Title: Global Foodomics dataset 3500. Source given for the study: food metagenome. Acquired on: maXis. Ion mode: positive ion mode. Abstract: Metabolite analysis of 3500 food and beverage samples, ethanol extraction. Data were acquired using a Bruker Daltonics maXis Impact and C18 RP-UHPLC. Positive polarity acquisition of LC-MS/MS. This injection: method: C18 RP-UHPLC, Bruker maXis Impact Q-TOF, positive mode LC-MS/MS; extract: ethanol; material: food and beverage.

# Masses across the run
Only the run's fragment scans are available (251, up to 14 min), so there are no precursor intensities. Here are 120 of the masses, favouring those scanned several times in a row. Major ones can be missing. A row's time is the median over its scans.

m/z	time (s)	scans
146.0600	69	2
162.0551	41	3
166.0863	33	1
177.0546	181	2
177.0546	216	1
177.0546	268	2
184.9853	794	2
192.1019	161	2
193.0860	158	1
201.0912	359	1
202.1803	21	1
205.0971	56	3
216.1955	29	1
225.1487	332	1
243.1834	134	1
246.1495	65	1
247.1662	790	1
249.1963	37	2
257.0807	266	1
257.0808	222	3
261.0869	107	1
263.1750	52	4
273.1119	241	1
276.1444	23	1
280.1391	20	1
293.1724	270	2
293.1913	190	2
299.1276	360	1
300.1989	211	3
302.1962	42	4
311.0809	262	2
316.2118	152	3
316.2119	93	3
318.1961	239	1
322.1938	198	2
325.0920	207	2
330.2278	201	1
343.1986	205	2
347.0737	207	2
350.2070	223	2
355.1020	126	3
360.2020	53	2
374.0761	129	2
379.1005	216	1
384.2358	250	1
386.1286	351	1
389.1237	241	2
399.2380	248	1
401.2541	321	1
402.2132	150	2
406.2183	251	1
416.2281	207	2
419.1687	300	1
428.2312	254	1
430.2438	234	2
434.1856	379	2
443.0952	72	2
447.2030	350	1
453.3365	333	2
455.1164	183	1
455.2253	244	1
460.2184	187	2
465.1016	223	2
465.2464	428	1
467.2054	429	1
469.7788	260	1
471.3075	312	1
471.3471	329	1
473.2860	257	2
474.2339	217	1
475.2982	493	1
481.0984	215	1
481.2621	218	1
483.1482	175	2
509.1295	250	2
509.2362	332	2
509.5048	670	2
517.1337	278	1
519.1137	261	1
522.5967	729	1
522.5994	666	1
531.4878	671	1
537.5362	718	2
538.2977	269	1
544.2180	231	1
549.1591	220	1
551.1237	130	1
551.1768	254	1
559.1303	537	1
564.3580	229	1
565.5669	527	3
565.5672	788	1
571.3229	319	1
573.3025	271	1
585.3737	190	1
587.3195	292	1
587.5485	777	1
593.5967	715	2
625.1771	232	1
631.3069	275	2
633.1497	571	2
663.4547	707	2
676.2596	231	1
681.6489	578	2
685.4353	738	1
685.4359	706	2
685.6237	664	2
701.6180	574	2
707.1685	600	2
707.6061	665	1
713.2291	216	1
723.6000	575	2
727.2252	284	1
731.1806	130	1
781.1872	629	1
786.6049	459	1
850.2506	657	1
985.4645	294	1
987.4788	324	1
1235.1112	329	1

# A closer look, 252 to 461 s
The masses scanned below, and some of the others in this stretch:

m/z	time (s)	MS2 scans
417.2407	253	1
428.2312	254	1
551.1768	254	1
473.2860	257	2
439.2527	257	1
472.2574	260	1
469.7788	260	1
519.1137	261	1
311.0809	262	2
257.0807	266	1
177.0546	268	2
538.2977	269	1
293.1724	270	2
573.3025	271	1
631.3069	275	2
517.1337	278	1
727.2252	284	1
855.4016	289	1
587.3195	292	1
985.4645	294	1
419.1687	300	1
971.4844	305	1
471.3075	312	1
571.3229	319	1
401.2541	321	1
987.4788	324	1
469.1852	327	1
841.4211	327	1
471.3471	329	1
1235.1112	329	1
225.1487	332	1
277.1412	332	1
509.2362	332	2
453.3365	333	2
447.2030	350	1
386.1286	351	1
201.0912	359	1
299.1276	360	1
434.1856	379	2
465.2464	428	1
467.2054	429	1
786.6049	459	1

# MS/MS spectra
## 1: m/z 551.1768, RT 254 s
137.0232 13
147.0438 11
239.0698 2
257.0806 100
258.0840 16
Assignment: Likely formula C26H30O13 ([M+H]+, ion C26H31O13+). Estimated probability 0.98. Likely class: Flavonoids.
Possible structures for C26H30O13 [M+H]+ (probability): 0.26 Neoliquiritin 2''-apioside, O=C1CC(c2ccc(O)cc2)Oc2cc(OC3OC(CO)C(O)C(O)C3OC3OCC(O)(CO)C3O)ccc21; 0.16 Liquiritin apioside, O=C1CC(c2ccc(OC3OC(CO)C(O)C(O)C3OC3OCC(O)(CO)C3O)cc2)Oc2cc(O)ccc21; 0.09 Isoliquiritin apioside, O=C(C=Cc1ccc(OC2OC(CO)C(O)C(O)C2OC2OCC(O)(CO)C2O)cc1)c1ccc(O)cc1O; 0.05 Liguiritigenin-7-O-apiosyl-4'-O-glucoside, O=C1CC(c2ccc(OC3OC(CO)C(O)C(O)C3O)cc2)Oc2cc(OC3OCC(O)(CO)C3O)ccc21; 0.44 other
Peaks: 257.0806 C15H13O4+; 147.0438 C9H7O2+; 137.0232 C7H5O3+

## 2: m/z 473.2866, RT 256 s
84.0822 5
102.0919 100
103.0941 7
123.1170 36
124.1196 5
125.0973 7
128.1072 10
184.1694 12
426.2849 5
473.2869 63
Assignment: Ion formula probably C23H41N2O8+. Estimated probability 0.64.
Peaks: 473.2869 precursor; 184.1694 C11H22NO+; 128.1072 C7H14NO+; 125.0973 C8H13O+; 123.1170 C9H15+; 102.0919 C5H12NO+

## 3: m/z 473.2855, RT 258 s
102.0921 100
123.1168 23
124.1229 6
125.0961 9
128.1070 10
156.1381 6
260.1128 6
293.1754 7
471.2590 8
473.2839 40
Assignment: Ion formula probably C23H41N2O8+. Estimated probability 0.64.
Peaks: 473.2839 precursor; 293.1754 C17H25O4+ (loss of C6H16N2O4); 260.1128 C11H18NO6+; 156.1381 C9H18NO+; 128.1070 C7H14NO+; 125.0961 C8H13O+; 123.1168 C9H15+; 102.0921 C5H12NO+

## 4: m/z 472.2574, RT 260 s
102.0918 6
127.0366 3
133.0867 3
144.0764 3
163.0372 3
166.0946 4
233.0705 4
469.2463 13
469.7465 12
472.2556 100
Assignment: Fragments with one fitting formula: 133.0867 C6H13O3+, 102.0918 C5H12NO+.

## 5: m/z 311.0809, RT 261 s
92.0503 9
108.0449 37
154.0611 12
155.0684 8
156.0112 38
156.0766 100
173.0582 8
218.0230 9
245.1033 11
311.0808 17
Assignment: Likely Sulfadimethoxine, COc1cc(NS(=O)(=O)c2ccc(N)cc2)nc(OC)n1 (C12H14N4O4S, [M+H]+). Estimated probability 0.79. Likely class: Benzene and substituted derivatives.
Possible structures for C12H14N4O4S [M+H]+ (probability): 0.79 Sulfadimethoxine, COc1cc(NS(=O)(=O)c2ccc(N)cc2)nc(OC)n1; 0.09 sulphamoprine, COc1cc(OC)nc(NS(=O)(=O)c2ccc(N)cc2)n1; 0.05 Sulfadoxine, COc1ncnc(NS(=O)(=O)c2ccc(N)cc2)c1OC; 0.07 other
Peaks: 311.0808 precursor; 245.1033 C12H13N4O2+ (loss of H2O2S); 218.0230 C6H8N3O4S+ (loss of C6H7N); 156.0766 C6H10N3O2+ (loss of C6H5NO2S); 156.0112 C6H6NO2S+ (loss of C6H9N3O2); 154.0611 C6H8N3O2+ (loss of C6H7NO2S); 108.0449 C6H6NO+; 92.0503 C6H6N+

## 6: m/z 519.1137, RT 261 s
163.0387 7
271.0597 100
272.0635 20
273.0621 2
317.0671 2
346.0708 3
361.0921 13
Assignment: Likely O=C(O)CC(=O)OCC1OC(Oc2cc(O)c3c(=O)cc(-c4ccc(O)cc4)oc3c2)C(O)C(O)C1O or a close isomer (C24H22O13, [M+H]+). Estimated probability 0.81.
Peaks: 361.0921 C18H17O8+ (loss of C6H6O5); 271.0597 C15H11O5+; 163.0387 C9H7O3+

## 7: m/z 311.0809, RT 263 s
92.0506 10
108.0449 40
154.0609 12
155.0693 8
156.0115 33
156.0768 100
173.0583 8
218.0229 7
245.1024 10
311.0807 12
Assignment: Likely Sulfadimethoxine, COc1cc(NS(=O)(=O)c2ccc(N)cc2)nc(OC)n1 (C12H14N4O4S, [M+H]+). Estimated probability 0.79.
Possible structures for C12H14N4O4S [M+H]+ (probability): 0.79 Sulfadimethoxine, COc1cc(NS(=O)(=O)c2ccc(N)cc2)nc(OC)n1; 0.09 sulphamoprine, COc1cc(OC)nc(NS(=O)(=O)c2ccc(N)cc2)n1; 0.05 Sulfadoxine, COc1ncnc(NS(=O)(=O)c2ccc(N)cc2)c1OC; 0.07 other
Peaks: 311.0807 precursor; 218.0229 C6H8N3O4S+ (loss of C6H7N); 156.0768 C6H10N3O2+ (loss of C6H5NO2S); 156.0115 C6H6NO2S+ (loss of C6H9N3O2); 154.0609 C6H8N3O2+ (loss of C6H7NO2S); 108.0449 C6H6NO+; 92.0506 C6H6N+

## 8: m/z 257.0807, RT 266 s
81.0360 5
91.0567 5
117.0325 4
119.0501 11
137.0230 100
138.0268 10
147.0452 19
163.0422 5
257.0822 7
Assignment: Likely isoliquiritigenin, O=C(C=Cc1ccc(O)cc1)c1ccc(O)cc1O or a close isomer (C15H12O4, [M+H]+). Estimated probability 0.86. Likely class: Linear 1,3-diarylpropanoids.
Possible structures for C15H12O4 [M+H]+ (probability): 0.21 isoliquiritigenin, O=C(C=Cc1ccc(O)cc1)c1ccc(O)cc1O; 0.12 Liquiritigenin, O=C1CC(c2ccc(O)cc2)Oc2cc(O)ccc21; 0.67 other
Peaks: 257.0822 precursor; 147.0452 C9H7O2+ (loss of C6H6O2); 137.0230 C7H5O3+ (loss of C8H8O); 119.0501 C8H7O+ (loss of C7H6O3)

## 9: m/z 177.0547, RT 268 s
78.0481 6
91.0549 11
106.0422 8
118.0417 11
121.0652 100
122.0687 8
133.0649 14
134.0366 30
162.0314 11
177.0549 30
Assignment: Neutral formula C10H8O3 ([M+H]+); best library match herniarin, SMILES COc1ccc2ccc(=O)oc2c1.
Peaks: 177.0549 precursor; 162.0314 C9H6O3+•; 134.0366 C8H6O2+•; 133.0649 C9H9O+ (loss of CO2); 121.0652 C8H9O+ (loss of C2O2); 118.0417 C8H6O+•; 91.0549 C7H7+ (loss of C3H2O3)

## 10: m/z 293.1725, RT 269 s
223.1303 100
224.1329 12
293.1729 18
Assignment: The ion is C15H26NaO4+. Estimated probability 0.90.
Peaks: 293.1729 precursor; 223.1303 C11H20NaO3+ (loss of C4H6O)

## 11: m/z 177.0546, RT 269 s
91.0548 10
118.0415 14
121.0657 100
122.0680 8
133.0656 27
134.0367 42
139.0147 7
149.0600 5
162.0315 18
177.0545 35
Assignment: [M+H]+ of herniarin (C10H8O3); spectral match. COc1ccc2ccc(=O)oc2c1.
Peaks: 177.0545 precursor; 162.0315 C9H6O3+•; 149.0600 C9H9O2+ (loss of CO); 134.0367 C8H6O2+•; 133.0656 C9H9O+ (loss of CO2); 121.0657 C8H9O+ (loss of C2O2); 118.0415 C8H6O+•; 91.0548 C7H7+ (loss of C3H2O3)

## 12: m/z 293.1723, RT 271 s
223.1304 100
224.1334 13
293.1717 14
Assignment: The ion is C15H26NaO4+. Estimated probability 0.90.
Peaks: 293.1717 precursor; 223.1304 C11H20NaO3+ (loss of C4H6O)

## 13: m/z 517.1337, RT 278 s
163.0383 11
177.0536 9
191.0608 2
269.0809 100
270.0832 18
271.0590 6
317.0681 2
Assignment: Likely Isochlorogenic acid A, O=C(C=Cc1ccc(O)c(O)c1)OC1CC(O)(C(=O)O)CC(OC(=O)C=Cc2ccc(O)c(O)c2)C1O or a close isomer (C25H24O12, [M+H]+). This scan alone may not settle the call. Estimated probability 0.87.
Possible structures for C25H24O12 [M+H]+ (probability): 0.35 Isochlorogenic acid A, O=C(C=Cc1ccc(O)c(O)c1)OC1CC(O)(C(=O)O)CC(OC(=O)C=Cc2ccc(O)c(O)c2)C1O; 0.09 Cynarin, O=C(C=Cc1ccc(O)c(O)c1)OC1CC(OC(=O)C=Cc2ccc(O)c(O)c2)(C(=O)O)CC(O)C1O; 0.08 O=C(C=Cc1ccc(O)c(O)c1)OC1CC(OC(=O)C=Cc2ccc(O)c(O)c2)C(O)C(O)(C(=O)O)C1; 0.07 3,4-di-O-caffeoylquinic acid, O=C(C=Cc1ccc(O)c(O)c1)OC1CC(O)(C(=O)O)CC(O)C1OC(=O)C=Cc1ccc(O)c(O)c1; 0.04 O=C(C=Cc1ccc(O)c(O)c1)OC1CC(O)(C(=O)O)CC(O)C1OC(=O)C=Cc1cccc(O)c1O; 0.37 other
Peaks: 269.0809 C16H13O4+

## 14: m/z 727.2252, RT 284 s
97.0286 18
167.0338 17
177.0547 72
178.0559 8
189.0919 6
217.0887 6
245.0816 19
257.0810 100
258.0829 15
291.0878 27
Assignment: The ion is C36H39O16+. Estimated probability 0.92.
Peaks: 291.0878 C15H15O6+; 257.0810 C15H13O4+; 245.0816 C14H13O4+; 189.0919 C12H13O2+; 177.0547 C10H9O3+; 167.0338 C8H7O4+; 97.0286 C5H5O2+

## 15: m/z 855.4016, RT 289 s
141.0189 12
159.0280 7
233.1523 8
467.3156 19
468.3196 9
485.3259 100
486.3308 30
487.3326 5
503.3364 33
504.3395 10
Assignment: Likely formula C42H62O18 ([M+H]+, ion C42H63O18+). Estimated probability 0.93.
Peaks: 503.3364 C30H47O6+; 485.3259 C30H45O5+; 467.3156 C30H43O4+; 141.0189 C6H5O4+

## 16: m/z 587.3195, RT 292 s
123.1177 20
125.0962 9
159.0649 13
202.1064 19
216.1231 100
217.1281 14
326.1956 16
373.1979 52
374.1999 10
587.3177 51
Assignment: Fragments with one fitting formula: 125.0962 C8H13O+, 123.1177 C9H15+.

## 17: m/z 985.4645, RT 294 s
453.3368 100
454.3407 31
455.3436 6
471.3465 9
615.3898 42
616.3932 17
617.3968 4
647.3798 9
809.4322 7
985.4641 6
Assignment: Tentatively CC1(C(=O)OC2OC(CO)C(O)C(O)C2O)CCC2(C)CCC3(C)C(=CC(=O)C4C5(C)CCC(OC6OC(C(=O)O)C(O)C(O)C6OC6OC(C(=O)O)C(O)C(O)C6O)C(C)(C)C5CCC43C)C2C1 or a related isomer (C48H72O21, [M+H]+). Estimated probability 0.62.
Peaks: 985.4641 precursor; 809.4322 C42H65O15+ (loss of C6H8O6); 647.3798 C36H55O10+; 615.3898 C36H55O8+; 471.3465 C30H47O4+; 453.3368 C30H45O3+

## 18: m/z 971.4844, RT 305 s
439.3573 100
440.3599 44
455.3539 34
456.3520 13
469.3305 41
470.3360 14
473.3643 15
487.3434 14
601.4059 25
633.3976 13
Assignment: Tentatively CC1(C(=O)OC2OC(CO)C(O)C(O)C2O)CCC2(C)CCC3(C)C(=CCC4C5(C)CCC(OC6OC(C(=O)O)C(O)C(O)C6OC6OC(C(=O)O)C(O)C(O)C6O)C(C)(C)C5CCC43C)C2C1 or a related isomer (C48H74O20, [M+H]+). Estimated probability 0.52.
Possible structures for C48H74O20 [M+H]+ (probability): 0.21 CC1(C(=O)OC2OC(CO)C(O)C(O)C2O)CCC2(C)CCC3(C)C(=CCC4C5(C)CCC(OC6OC(C(=O)O)C(O)C(O)C6OC6OC(C(=O)O)C(O)C(O)C6O)C(C)(C)C5CCC43C)C2C1; 0.79 other
Peaks: 487.3434 C30H47O5+; 473.3643 C30H49O4+; 469.3305 C30H45O4+; 455.3539 C30H47O3+; 439.3573 C30H47O2+

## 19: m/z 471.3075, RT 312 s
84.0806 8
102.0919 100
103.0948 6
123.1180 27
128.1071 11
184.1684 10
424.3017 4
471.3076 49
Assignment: Likely formula C24H42N2O7 ([M+H]+, ion C24H43N2O7+). Estimated probability 0.80.
Peaks: 471.3076 precursor; 128.1071 C7H14NO+; 123.1180 C9H15+; 102.0919 C5H12NO+; 84.0806 C5H10N+

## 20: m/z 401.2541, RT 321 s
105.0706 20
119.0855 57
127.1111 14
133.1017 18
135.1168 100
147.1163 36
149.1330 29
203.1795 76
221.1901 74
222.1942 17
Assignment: Likely formula C21H36O7 ([M+H]+, ion C21H37O7+). Estimated probability 0.71.
Peaks: 221.1901 C15H25O+ (loss of C6H12O6); 203.1795 C15H23+ (loss of C6H14O7); 149.1330 C11H17+; 147.1163 C11H15+; 135.1168 C10H15+; 133.1017 C10H13+; 127.1111 C8H15O+; 119.0855 C9H11+; 105.0706 C8H9+

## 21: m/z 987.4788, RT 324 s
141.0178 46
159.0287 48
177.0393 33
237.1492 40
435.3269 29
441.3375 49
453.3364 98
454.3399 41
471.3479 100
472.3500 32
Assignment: Tentatively CC1OC(OC2C(OC3C(OC4CCC5(C)C(CCC6(C)C5CC=C5C7CC(C)(C(=O)O)C(O)CC7(C)CCC56C)C4(C)CO)OC(C(=O)O)C(O)C3O)OC(C(=O)O)C(O)C2O)C(O)C(O)C1O or a related isomer (C48H74O21, [M+H]+). Estimated probability 0.52.
Possible structures for C48H74O21 [M+H]+ (probability): 0.11 CC1OC(OC2C(OC3C(OC4CCC5(C)C(CCC6(C)C5CC=C5C7CC(C)(C(=O)O)C(O)CC7(C)CCC56C)C4(C)CO)OC(C(=O)O)C(O)C3O)OC(C(=O)O)C(O)C2O)C(O)C(O)C1O; 0.89 other
Peaks: 471.3479 C30H47O4+; 453.3364 C30H45O3+; 441.3375 C29H45O3+; 435.3269 C30H43O2+; 237.1492 C14H21O3+; 177.0393 C6H9O6+; 159.0287 C6H7O5+; 141.0178 C6H5O4+

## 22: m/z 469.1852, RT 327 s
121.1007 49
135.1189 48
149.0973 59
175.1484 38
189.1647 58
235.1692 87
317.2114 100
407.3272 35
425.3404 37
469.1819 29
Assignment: Ion formula probably C24H30NaO8+. This scan alone may not settle the call. Estimated probability 0.66.
Peaks: 469.1819 precursor; 317.2114 C20H29O3+ (loss of C4HNaO5); 235.1692 C15H23O2+; 189.1647 C14H21+; 175.1484 C13H19+; 149.0973 C10H13O+; 121.1007 C9H13+

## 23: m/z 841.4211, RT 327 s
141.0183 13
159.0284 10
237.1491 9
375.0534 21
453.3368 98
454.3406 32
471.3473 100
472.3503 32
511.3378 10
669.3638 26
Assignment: Likely formula C42H64O17 ([M+H]+, ion C42H65O17+). Estimated probability 0.94.
Peaks: 471.3473 C30H47O4+; 453.3368 C30H45O3+; 237.1491 C14H21O3+; 159.0284 C6H7O5+; 141.0183 C6H5O4+

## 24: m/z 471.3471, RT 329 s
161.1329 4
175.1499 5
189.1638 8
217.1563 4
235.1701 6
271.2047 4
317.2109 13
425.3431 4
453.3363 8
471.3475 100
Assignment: [M+H]+ of C30H46O4. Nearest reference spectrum enoxolone, CC1(C(=O)O)CCC2(C)CCC3(C)C(=CC(=O)C4C5(C)CCC(O)C(C)(C)C5CCC43C)C2C1; the fit is partial, so an isomer is as likely. Could also be CC1(C(=O)O)CCC2(C)CCC3(C)C(=C2C1)CC(=O)C1C2(C)CCC(O)C(C)(C)C2CCC13C.
Peaks: 471.3475 precursor; 453.3363 C30H45O3+ (loss of H2O); 317.2109 C20H29O3+ (loss of C10H18O); 235.1701 C15H23O2+; 189.1638 C14H21+; 161.1329 C12H17+

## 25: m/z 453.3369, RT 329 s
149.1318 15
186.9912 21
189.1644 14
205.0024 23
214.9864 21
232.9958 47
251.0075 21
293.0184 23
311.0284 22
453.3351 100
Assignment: Comes out with scan 24, and together they fit one molecule, C30H46O4, as [M+H]+ there and [M+H-H2O]+ here. That would make the ion C30H45O3+.

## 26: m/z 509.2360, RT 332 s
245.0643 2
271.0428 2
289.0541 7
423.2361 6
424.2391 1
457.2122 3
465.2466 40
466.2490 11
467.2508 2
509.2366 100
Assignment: Likely formula C24H38O10 ([M+Na]+, ion C24H38NaO10+). Estimated probability 0.91.
Peaks: 509.2366 precursor; 465.2466 C23H38NaO8+ (loss of CO2); 423.2361 C21H36NaO7+ (loss of C3H2O3); 289.0541 C9H14NaO9+; 271.0428 C9H12NaO8+; 245.0643 C8H14NaO7+

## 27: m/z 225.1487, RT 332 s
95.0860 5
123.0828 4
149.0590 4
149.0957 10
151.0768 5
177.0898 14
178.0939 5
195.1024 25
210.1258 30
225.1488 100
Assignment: Ion formula probably C13H21O3+. This spectrum alone may not be enough to confirm it. Estimated probability 0.83.
Peaks: 225.1488 precursor; 210.1258 C12H18O3+•; 195.1024 C11H15O3+ (loss of C2H6); 149.0957 C10H13O+ (loss of C3H8O2); 95.0860 C7H11+ (loss of C6H10O3)

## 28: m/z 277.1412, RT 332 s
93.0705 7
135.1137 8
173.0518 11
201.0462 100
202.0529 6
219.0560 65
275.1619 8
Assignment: The ion is C14H22NaO4+. This ion alone may not settle the call. Much of the strong signal is not assigned to this ion.

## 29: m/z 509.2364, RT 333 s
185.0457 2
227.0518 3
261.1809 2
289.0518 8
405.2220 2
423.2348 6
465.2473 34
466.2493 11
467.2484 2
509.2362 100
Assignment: Likely formula C24H38O10 ([M+Na]+, ion C24H38NaO10+). This scan alone may not settle the call. Estimated probability 0.91.
Peaks: 509.2362 precursor; 465.2473 C23H38NaO8+ (loss of CO2); 423.2348 C21H36NaO7+ (loss of C3H2O3); 185.0457 C8H9O5+

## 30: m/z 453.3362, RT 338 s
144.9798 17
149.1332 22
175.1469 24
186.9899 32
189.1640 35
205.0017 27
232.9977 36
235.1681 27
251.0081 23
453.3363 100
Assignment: Elutes with scan 24, and the two masses fit one molecule, C30H46O4, as [M+H]+ there and [M+H-H2O]+ here. From this scan alone: Fragments with one fitting formula: 149.1332 C11H17+.

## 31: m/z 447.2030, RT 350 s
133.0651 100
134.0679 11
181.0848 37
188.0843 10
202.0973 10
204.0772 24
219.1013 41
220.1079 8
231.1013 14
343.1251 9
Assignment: [M+H]+ of C24H30O8; best candidate, uncertain: epiyangambin, COc1cc(C2OCC3C(c4cc(OC)c(OC)c(OC)c4)OCC23)cc(OC)c1OC. Estimated probability 0.58.
Possible structures for C24H30O8 [M+H]+ (probability): 0.58 epiyangambin, COc1cc(C2OCC3C(c4cc(OC)c(OC)c(OC)c4)OCC23)cc(OC)c1OC; 0.42 other
Peaks: 231.1013 C14H15O3+; 219.1013 C13H15O3+; 188.0843 C12H12O2+•; 133.0651 C9H9O+

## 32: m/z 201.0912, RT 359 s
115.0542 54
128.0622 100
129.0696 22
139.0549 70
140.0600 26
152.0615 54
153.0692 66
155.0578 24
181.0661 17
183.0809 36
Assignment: Ion formula probably C13H13O2+. Estimated probability 0.73.
Peaks: 183.0809 C13H11O+ (loss of H2O); 152.0615 C12H8+•; 139.0549 C11H7+ (loss of C2H6O2); 129.0696 C10H9+ (loss of C3H4O2); 128.0622 C10H8+•; 115.0542 C9H7+ (loss of C4H6O2)

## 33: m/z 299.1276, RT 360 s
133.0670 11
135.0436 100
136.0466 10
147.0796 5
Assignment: Likely formula C18H18O4 ([M+H]+, ion C18H19O4+). Estimated probability 0.90.
Possible structures (probability): 0.11 Verimol B, COc1ccc(C(=O)OC(c2ccc(OC)cc2)C(C)O)cc1 as [M+H-H2O]+; 0.05 COc1ccc(C(=O)OC(C)C(O)c2ccc(OC)cc2)cc1 as [M+H-H2O]+; 0.03 3-(2,3-dimethoxyphenyl)-1-(4-methoxyphenyl)prop-2-en-1-one, COc1ccc(C(=O)C=Cc2cccc(OC)c2OC)cc1 as [M+H]+; 0.81 other
Peaks: 135.0436 C8H7O2+ (loss of C10H12O2)

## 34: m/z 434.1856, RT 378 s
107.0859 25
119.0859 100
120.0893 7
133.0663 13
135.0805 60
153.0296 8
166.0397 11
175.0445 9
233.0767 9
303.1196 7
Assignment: Fragments with one fitting formula: 153.0296 C6H5N2O3+, 135.0805 C9H11O+, 119.0859 C9H11+, 107.0859 C8H11+.

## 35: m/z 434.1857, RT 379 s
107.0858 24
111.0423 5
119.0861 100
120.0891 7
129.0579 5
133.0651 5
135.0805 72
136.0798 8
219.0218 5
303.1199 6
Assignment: Fragments with one fitting formula: 135.0805 C9H11O+, 119.0861 C9H11+, 107.0858 C8H11+.

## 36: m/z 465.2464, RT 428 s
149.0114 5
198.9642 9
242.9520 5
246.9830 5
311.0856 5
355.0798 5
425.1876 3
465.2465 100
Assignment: Ion formula probably C23H38NaO8+. This ion alone may not settle the call.

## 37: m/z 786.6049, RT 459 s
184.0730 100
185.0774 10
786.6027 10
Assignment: The ion is C44H85NO8P+. Estimated probability 0.99.
Peaks: 786.6027 precursor; 184.0730 C5H15NO4P+

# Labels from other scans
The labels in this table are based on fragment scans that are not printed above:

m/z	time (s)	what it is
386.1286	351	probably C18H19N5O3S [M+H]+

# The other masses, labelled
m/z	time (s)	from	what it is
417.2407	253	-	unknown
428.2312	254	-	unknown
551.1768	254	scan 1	probably C26H30O13 [M+H]+
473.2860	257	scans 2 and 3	tentatively C23H41N2O8+
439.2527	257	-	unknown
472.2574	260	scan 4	unknown
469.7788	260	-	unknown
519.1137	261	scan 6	likely O=C(O)CC(=O)OCC1OC(Oc2cc(O)c3c(=O)cc(-c4ccc(O)cc4)oc3c2)C(O)C(O)C1O or an isomer, C24H22O13 [M+H]+
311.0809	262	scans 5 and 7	likely Sulfadimethoxine, C12H14N4O4S [M+H]+, often an added standard
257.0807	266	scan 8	likely isoliquiritigenin or an isomer, C15H12O4 [M+H]+
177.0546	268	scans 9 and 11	putatively herniarin, C10H8O3 [M+H]+
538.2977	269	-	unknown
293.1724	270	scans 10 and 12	C15H26NaO4+
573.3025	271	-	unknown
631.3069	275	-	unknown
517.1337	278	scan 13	likely Isochlorogenic acid A or an isomer, C25H24O12 [M+H]+
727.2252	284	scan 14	C36H39O16+
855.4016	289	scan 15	probably C42H62O18 [M+H]+
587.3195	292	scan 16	unknown
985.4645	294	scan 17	tentatively CC1(C(=O)OC2OC(CO)C(O)C(O)C2O)CCC2(C)CCC3(C)C(=CC(=O)C4C5(C)CCC(OC6OC(C(=O)O)C(O)C(O)C6OC6OC(C(=O)O)C(O)C(O)C6O)C(C)(C)C5CCC43C)C2C1 or an isomer, C48H72O21 [M+H]+
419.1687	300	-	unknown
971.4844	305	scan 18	tentatively CC1(C(=O)OC2OC(CO)C(O)C(O)C2O)CCC2(C)CCC3(C)C(=CCC4C5(C)CCC(OC6OC(C(=O)O)C(O)C(O)C6OC6OC(C(=O)O)C(O)C(O)C6O)C(C)(C)C5CCC43C)C2C1 or an isomer, C48H74O20 [M+H]+
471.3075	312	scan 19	probably C24H42N2O7 [M+H]+
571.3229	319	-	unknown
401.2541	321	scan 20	probably C21H36O7 [M+H]+
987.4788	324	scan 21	tentatively CC1OC(OC2C(OC3C(OC4CCC5(C)C(CCC6(C)C5CC=C5C7CC(C)(C(=O)O)C(O)CC7(C)CCC56C)C4(C)CO)OC(C(=O)O)C(O)C3O)OC(C(=O)O)C(O)C2O)C(O)C(O)C1O or an isomer, C48H74O21 [M+H]+
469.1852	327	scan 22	tentatively C24H30NaO8+
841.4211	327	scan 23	probably C42H64O17 [M+H]+
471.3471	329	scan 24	tentatively enoxolone or an isomer, C30H46O4 [M+H]+
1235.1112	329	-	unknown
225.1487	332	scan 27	tentatively C13H21O3+
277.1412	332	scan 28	probably C14H22NaO4+ (the spectrum may be mixed)
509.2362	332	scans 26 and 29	probably C24H38O10 [M+Na]+
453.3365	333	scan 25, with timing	probably [M+H-H2O]+ of the molecule that gives 471.3471 (tentatively enoxolone or an isomer)
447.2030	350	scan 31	tentatively epiyangambin, C24H30O8 [M+H]+
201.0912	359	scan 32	tentatively C13H13O2+
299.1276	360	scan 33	probably C18H18O4 [M+H]+
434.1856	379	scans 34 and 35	unknown
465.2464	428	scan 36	tentatively C23H38NaO8+
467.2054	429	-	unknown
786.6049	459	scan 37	C44H85NO8P+

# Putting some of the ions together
- At 329 s, 2 masses probably come from one molecule, tentatively enoxolone or an isomer (C30H46O4): 471.3471 [M+H]+ and 453.3365 [M+H-H2O]+.